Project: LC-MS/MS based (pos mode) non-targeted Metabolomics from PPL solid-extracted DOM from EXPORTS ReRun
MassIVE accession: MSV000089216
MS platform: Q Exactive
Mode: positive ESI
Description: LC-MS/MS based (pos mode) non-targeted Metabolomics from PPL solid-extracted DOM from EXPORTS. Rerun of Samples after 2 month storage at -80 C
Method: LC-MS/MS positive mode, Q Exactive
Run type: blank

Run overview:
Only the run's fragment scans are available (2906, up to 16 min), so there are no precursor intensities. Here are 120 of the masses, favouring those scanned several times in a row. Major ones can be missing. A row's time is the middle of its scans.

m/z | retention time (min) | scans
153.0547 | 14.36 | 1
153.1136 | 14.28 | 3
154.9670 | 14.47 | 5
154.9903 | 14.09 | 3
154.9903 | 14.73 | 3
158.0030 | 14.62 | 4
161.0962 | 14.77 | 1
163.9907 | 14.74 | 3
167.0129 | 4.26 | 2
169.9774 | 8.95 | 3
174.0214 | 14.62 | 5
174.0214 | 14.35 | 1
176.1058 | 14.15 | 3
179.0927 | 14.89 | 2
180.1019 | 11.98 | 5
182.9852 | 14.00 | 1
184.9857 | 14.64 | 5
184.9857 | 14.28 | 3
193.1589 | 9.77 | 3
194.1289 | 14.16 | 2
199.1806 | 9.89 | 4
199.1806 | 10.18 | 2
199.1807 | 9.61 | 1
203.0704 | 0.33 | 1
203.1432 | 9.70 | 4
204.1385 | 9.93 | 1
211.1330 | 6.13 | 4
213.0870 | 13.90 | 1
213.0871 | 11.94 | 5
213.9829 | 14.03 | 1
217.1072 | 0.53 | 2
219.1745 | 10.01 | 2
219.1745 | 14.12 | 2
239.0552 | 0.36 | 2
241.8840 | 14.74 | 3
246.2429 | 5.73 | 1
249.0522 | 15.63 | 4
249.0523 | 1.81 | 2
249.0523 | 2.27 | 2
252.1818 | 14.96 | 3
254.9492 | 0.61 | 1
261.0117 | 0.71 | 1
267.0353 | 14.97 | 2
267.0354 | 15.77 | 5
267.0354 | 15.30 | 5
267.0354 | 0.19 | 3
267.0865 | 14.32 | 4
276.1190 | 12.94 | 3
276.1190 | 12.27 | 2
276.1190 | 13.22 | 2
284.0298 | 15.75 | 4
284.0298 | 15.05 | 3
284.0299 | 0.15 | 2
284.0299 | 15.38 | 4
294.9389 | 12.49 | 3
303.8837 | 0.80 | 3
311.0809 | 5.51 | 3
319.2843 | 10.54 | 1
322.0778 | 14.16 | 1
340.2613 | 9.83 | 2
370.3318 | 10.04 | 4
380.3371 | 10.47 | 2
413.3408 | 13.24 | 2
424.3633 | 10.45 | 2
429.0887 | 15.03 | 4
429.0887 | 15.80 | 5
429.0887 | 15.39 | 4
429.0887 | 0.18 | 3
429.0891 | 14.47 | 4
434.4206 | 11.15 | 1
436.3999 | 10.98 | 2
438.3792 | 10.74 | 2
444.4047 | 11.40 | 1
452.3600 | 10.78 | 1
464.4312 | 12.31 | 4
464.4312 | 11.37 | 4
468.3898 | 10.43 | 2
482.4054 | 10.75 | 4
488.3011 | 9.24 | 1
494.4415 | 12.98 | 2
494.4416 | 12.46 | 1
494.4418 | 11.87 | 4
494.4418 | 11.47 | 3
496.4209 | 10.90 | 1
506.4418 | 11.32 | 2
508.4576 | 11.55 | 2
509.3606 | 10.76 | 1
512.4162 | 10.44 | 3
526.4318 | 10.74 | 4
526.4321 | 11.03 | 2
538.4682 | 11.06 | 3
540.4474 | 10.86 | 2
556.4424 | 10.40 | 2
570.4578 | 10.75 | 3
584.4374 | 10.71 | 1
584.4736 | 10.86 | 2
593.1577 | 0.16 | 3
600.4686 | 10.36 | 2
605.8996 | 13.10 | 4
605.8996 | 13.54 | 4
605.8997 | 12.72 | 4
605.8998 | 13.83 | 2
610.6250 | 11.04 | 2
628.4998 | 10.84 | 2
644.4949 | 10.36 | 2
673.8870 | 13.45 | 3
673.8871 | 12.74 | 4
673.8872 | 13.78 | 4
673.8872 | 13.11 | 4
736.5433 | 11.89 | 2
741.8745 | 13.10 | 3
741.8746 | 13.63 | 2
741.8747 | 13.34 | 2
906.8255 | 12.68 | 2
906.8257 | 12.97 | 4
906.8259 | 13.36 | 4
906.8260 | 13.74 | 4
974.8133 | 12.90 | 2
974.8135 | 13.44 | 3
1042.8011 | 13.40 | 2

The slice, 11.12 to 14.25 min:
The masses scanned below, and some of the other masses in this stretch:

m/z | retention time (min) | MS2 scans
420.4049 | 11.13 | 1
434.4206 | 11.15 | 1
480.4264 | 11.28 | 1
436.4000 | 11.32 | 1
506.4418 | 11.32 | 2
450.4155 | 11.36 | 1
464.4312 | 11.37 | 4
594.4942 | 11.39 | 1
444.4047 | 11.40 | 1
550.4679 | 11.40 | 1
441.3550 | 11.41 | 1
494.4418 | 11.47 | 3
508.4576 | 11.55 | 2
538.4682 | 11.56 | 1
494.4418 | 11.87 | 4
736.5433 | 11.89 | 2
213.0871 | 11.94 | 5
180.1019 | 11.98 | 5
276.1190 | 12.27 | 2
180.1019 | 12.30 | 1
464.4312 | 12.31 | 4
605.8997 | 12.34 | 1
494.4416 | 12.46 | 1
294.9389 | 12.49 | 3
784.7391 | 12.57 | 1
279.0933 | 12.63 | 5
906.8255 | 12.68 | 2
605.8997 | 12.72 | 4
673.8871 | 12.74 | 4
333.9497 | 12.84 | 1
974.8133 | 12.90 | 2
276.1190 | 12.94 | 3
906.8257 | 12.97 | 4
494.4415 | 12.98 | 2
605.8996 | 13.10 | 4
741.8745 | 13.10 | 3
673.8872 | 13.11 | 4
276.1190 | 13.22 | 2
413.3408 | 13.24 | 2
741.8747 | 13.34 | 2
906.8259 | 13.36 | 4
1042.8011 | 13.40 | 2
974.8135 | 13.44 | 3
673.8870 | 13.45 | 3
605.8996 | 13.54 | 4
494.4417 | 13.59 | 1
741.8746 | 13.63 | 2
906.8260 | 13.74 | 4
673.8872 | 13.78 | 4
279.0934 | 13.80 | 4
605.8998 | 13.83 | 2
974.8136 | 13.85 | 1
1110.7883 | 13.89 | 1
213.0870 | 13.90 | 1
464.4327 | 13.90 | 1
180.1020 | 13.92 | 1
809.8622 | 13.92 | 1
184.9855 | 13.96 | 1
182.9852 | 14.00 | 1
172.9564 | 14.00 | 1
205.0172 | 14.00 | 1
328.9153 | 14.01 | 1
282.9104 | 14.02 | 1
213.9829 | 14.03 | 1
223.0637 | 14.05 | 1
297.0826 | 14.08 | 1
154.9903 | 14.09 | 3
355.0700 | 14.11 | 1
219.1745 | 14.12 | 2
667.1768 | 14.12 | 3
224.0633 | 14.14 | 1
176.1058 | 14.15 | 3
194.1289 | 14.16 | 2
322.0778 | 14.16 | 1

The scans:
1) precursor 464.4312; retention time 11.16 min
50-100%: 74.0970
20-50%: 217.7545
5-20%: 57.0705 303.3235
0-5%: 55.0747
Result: Small ions: 74.0970 C4H12N+, 57.0705 C4H9+.

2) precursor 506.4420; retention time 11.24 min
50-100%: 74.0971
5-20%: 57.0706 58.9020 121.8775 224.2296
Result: Ion formula C28H60NO6+; adduct and structure open. Confidence 0.95. Class: Organooxygen compounds. A better scan would help confirm this.
Fragment ions:
57.0706: C4H9+

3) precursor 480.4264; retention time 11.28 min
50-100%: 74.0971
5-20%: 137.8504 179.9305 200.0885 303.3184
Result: Ion formula C26H58NO6+; adduct and structure open. Confidence 0.96. Class: Organooxygen compounds. A better scan would help confirm this.

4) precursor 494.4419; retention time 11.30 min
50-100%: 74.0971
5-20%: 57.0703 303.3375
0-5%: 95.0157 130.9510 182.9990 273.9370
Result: Small ions: 74.0971 C4H12N+, 57.0703 C4H9+.

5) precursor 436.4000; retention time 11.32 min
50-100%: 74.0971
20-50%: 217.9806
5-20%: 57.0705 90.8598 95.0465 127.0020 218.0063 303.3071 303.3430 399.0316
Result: Ion formula C24H54NO5+; adduct and structure open. Confidence 0.97. Class: Organooxygen compounds. A better scan would help confirm this.
Fragment ions:
57.0705: C4H9+

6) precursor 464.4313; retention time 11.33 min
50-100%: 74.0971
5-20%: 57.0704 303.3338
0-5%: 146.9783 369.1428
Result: Small ions: 74.0971 C4H12N+, 57.0704 C4H9+.

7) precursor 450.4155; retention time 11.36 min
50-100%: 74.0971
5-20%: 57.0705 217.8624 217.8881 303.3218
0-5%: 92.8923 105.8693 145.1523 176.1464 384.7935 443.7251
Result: Small ions: 74.0971 C4H12N+, 57.0705 C4H9+.

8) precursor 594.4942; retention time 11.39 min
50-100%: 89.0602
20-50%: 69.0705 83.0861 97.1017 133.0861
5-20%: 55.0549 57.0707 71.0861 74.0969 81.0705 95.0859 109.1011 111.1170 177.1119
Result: [M+NH4]+ of C32H64O8; a weak lead is CCCCCCCCC=CCCCCCCCCOCCOCCOCCOCCOCCOCCOCCO or something close to it. Confidence 0.61. Class: Organooxygen compounds.
Fragment ions:
55.0549: C4H7+
57.0707: C4H9+
69.0705: C5H9+
71.0861: C5H11+
81.0705: C6H9+
83.0861: C6H11+
95.0859: C7H11+
97.1017: C7H13+
109.1011: C8H13+
111.1170: C8H15+

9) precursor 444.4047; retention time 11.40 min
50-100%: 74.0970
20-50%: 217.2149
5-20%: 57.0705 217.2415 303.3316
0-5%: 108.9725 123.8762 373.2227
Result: Ion formula probably C26H54NO4+. This ion alone may not settle the call. Confidence 0.68.
Fragment ions:
57.0705: C4H9+
74.0970: C4H12N+

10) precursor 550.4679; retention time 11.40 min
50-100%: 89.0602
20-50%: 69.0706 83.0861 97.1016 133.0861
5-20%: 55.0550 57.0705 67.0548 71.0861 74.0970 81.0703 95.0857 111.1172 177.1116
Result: [M+NH4]+ of C30H60O7; a weak lead is CCCCCCCCC=CCCCCCCCCOCCOCCOCCOCCOCCOCCO or something close to it. Confidence 0.63. Class: Organooxygen compounds.
Fragment ions:
55.0550: C4H7+
57.0705: C4H9+
67.0548: C5H7+
69.0706: C5H9+
71.0861: C5H11+
81.0703: C6H9+
83.0861: C6H11+
95.0857: C7H11+
97.1016: C7H13+
111.1172: C8H15+

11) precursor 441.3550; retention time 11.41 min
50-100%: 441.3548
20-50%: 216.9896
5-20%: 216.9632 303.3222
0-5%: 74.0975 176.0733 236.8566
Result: Ion formula C24H50NaO5+; adduct and structure open. This ion alone may not settle the call.

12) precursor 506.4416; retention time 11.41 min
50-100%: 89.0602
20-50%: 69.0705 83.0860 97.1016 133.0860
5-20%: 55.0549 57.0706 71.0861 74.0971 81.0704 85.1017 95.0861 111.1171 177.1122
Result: [M+NH4]+ of C28H56O6; a weak lead is CCCCCCCCC=CCCCCCCCCOCCOCCOCCOCCOCCO or something close to it. Confidence 0.60. Class: Organooxygen compounds.
Fragment ions:
55.0549: C4H7+
57.0706: C4H9+
69.0705: C5H9+
71.0861: C5H11+
81.0704: C6H9+
83.0860: C6H11+
85.1017: C6H13+
95.0861: C7H11+
97.1016: C7H13+
111.1171: C8H15+

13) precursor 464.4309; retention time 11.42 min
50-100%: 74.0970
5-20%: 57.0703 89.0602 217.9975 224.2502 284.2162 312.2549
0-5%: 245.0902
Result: Small ions: 89.0602 C4H9O2+, 74.0970 C4H12N+, 57.0703 C4H9+.

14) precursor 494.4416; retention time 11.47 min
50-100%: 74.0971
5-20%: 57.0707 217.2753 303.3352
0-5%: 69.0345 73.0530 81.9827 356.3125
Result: Ion formula probably C27H60NO6+. This ion alone may not settle the call. Confidence 0.69.
Fragment ions:
57.0707: C4H9+
69.0345: C4H5O+
74.0971: C4H12N+

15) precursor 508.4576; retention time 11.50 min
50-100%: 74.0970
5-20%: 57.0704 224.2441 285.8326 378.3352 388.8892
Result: Small ions: 74.0970 C4H12N+, 57.0704 C4H9+.

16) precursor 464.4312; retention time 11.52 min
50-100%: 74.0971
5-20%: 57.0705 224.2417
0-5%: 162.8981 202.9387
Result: Small ions: 74.0971 C4H12N+, 57.0705 C4H9+.

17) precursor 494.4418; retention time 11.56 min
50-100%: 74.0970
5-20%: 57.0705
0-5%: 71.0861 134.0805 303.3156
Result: Ion formula probably C27H60NO6+. This ion alone may not settle the call. Confidence 0.69.
Fragment ions:
57.0705: C4H9+
74.0970: C4H12N+

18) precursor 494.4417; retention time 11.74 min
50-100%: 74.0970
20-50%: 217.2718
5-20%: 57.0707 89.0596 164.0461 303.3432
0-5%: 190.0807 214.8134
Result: Ion formula probably C27H60NO6+. This spectrum alone may not be enough to confirm it. Confidence 0.58.
Fragment ions:
57.0707: C4H9+

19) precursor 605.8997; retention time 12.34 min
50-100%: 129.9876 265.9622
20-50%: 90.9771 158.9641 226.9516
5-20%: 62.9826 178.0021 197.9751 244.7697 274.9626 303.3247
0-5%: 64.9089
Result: Likely inorganic or metal-containing ion. Confidence 0.80.

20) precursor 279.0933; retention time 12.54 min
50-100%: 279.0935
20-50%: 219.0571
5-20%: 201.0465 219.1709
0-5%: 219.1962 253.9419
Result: Ion formula probably C18H16OP+. A better scan would help confirm this.

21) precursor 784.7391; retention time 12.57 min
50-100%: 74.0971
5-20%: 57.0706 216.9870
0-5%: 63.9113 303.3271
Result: Ion formula probably C48H98NO6+. Confidence 0.89.
Fragment ions:
57.0706: C4H9+
74.0971: C4H12N+

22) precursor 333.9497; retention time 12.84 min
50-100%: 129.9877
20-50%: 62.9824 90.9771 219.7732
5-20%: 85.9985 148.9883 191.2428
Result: Likely inorganic or metal-containing ion. Confidence 0.80.

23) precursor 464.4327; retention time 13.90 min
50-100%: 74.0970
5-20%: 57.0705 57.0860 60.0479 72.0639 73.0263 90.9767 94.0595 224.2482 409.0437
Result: Small ions: 74.0970 C4H12N+, 57.0705 C4H9+.

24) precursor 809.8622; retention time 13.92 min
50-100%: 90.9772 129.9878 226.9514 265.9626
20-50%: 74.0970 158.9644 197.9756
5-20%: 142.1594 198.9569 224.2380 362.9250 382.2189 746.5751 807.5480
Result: Small ions: 142.1594 C9H20N+, 74.0970 C4H12N+.

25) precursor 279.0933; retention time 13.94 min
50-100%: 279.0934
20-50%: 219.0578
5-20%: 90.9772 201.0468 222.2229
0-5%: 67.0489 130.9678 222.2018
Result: Ion formula C18H16OP+; adduct and structure open.

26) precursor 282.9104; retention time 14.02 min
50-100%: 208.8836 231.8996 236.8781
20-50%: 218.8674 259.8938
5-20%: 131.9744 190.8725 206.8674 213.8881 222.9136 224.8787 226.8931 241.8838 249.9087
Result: Likely inorganic or metal-containing ion. Confidence 0.80.

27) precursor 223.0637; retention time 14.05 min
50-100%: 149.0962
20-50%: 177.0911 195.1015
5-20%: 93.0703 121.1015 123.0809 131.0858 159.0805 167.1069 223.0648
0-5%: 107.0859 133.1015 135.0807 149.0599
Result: Small ions: 159.0805 C11H11O+, 131.0858 C10H11+, 93.0703 C7H9+.

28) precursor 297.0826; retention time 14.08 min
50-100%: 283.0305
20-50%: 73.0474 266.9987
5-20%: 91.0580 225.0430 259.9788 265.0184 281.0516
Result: Reads as iron adduct ion (FeC10H25O4S+). Confidence 0.68.

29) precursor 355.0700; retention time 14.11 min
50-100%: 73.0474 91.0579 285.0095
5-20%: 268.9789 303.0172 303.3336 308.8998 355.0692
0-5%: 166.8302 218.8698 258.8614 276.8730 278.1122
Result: Likely siloxane background ion. Confidence 0.95.

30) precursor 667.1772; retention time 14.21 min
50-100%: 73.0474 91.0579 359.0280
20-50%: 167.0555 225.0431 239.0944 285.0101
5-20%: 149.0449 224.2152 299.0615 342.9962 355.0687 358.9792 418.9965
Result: Likely siloxane background ion. Confidence 0.95.

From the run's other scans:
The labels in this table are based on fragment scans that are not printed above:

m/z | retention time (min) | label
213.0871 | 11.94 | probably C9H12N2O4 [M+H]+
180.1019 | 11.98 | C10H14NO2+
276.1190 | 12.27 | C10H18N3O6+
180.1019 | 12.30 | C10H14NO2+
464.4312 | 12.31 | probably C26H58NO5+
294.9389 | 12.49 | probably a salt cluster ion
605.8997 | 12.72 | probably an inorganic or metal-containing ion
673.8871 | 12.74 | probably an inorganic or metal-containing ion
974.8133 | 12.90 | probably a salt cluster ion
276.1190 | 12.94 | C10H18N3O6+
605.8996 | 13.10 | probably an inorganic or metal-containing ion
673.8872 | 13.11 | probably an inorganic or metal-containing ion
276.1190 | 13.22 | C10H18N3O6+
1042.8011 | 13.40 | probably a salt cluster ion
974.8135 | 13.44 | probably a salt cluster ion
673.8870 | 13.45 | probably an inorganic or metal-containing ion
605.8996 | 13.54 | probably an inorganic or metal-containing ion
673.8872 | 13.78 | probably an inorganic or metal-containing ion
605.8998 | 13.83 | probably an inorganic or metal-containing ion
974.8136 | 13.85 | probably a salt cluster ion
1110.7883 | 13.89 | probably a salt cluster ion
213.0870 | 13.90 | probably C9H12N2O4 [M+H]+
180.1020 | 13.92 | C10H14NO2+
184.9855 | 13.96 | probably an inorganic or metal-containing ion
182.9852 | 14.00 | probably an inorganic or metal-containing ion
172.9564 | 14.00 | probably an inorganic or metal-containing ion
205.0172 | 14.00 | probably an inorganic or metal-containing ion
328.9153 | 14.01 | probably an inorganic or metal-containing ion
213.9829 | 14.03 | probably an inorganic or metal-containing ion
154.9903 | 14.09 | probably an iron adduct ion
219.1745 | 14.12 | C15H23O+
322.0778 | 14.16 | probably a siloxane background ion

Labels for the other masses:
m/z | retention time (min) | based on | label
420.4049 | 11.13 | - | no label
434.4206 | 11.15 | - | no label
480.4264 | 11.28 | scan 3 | probably C26H58NO6+, in a PEG-type series, so probably a contaminant
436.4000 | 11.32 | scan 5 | probably C24H54NO5+, in a PEG-type series, so probably a contaminant
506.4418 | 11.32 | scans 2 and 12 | tentatively CCCCCCCCC=CCCCCCCCCOCCOCCOCCOCCOCCO or an isomer, C28H56O6 [M+NH4]+, usually a lab contaminant
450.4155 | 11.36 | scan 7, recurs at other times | no label (perhaps background, or a peak's tail)
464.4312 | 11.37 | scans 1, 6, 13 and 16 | no label
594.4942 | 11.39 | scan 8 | tentatively CCCCCCCCC=CCCCCCCCCOCCOCCOCCOCCOCCOCCOCCO or an isomer, C32H64O8 [M+NH4]+, usually a lab contaminant
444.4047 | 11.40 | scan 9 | tentatively C26H54NO4+
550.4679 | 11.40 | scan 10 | tentatively CCCCCCCCC=CCCCCCCCCOCCOCCOCCOCCOCCOCCO or an isomer, C30H60O7 [M+NH4]+, usually a lab contaminant
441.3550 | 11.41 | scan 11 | probably C24H50NaO5+
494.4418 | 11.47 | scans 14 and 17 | tentatively C27H60NO6+
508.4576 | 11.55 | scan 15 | no label
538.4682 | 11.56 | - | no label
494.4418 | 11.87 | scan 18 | tentatively C27H60NO6+
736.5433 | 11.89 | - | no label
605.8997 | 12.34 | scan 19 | probably an inorganic or metal-containing ion
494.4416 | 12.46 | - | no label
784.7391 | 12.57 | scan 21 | tentatively C48H98NO6+
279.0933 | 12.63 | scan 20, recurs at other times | tentatively C18H16OP+ (perhaps background, or a peak's tail)
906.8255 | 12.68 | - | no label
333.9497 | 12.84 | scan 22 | probably an inorganic or metal-containing ion
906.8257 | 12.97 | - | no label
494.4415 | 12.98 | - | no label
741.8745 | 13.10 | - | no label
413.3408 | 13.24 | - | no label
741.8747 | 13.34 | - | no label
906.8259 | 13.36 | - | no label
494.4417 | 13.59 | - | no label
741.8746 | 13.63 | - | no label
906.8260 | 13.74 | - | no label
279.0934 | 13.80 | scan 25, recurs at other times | probably C18H16OP+ (perhaps background, or a peak's tail)
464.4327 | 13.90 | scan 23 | no label
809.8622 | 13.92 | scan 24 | no label
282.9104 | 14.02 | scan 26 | probably an inorganic or metal-containing ion
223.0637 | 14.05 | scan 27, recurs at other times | no label (perhaps background, or a peak's tail)
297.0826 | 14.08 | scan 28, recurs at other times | probably an iron adduct ion (perhaps background, or a peak's tail)
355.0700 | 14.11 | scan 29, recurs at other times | probably a siloxane background ion (perhaps background, or a peak's tail)
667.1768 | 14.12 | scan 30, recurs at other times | probably a siloxane background ion (perhaps background, or a peak's tail)
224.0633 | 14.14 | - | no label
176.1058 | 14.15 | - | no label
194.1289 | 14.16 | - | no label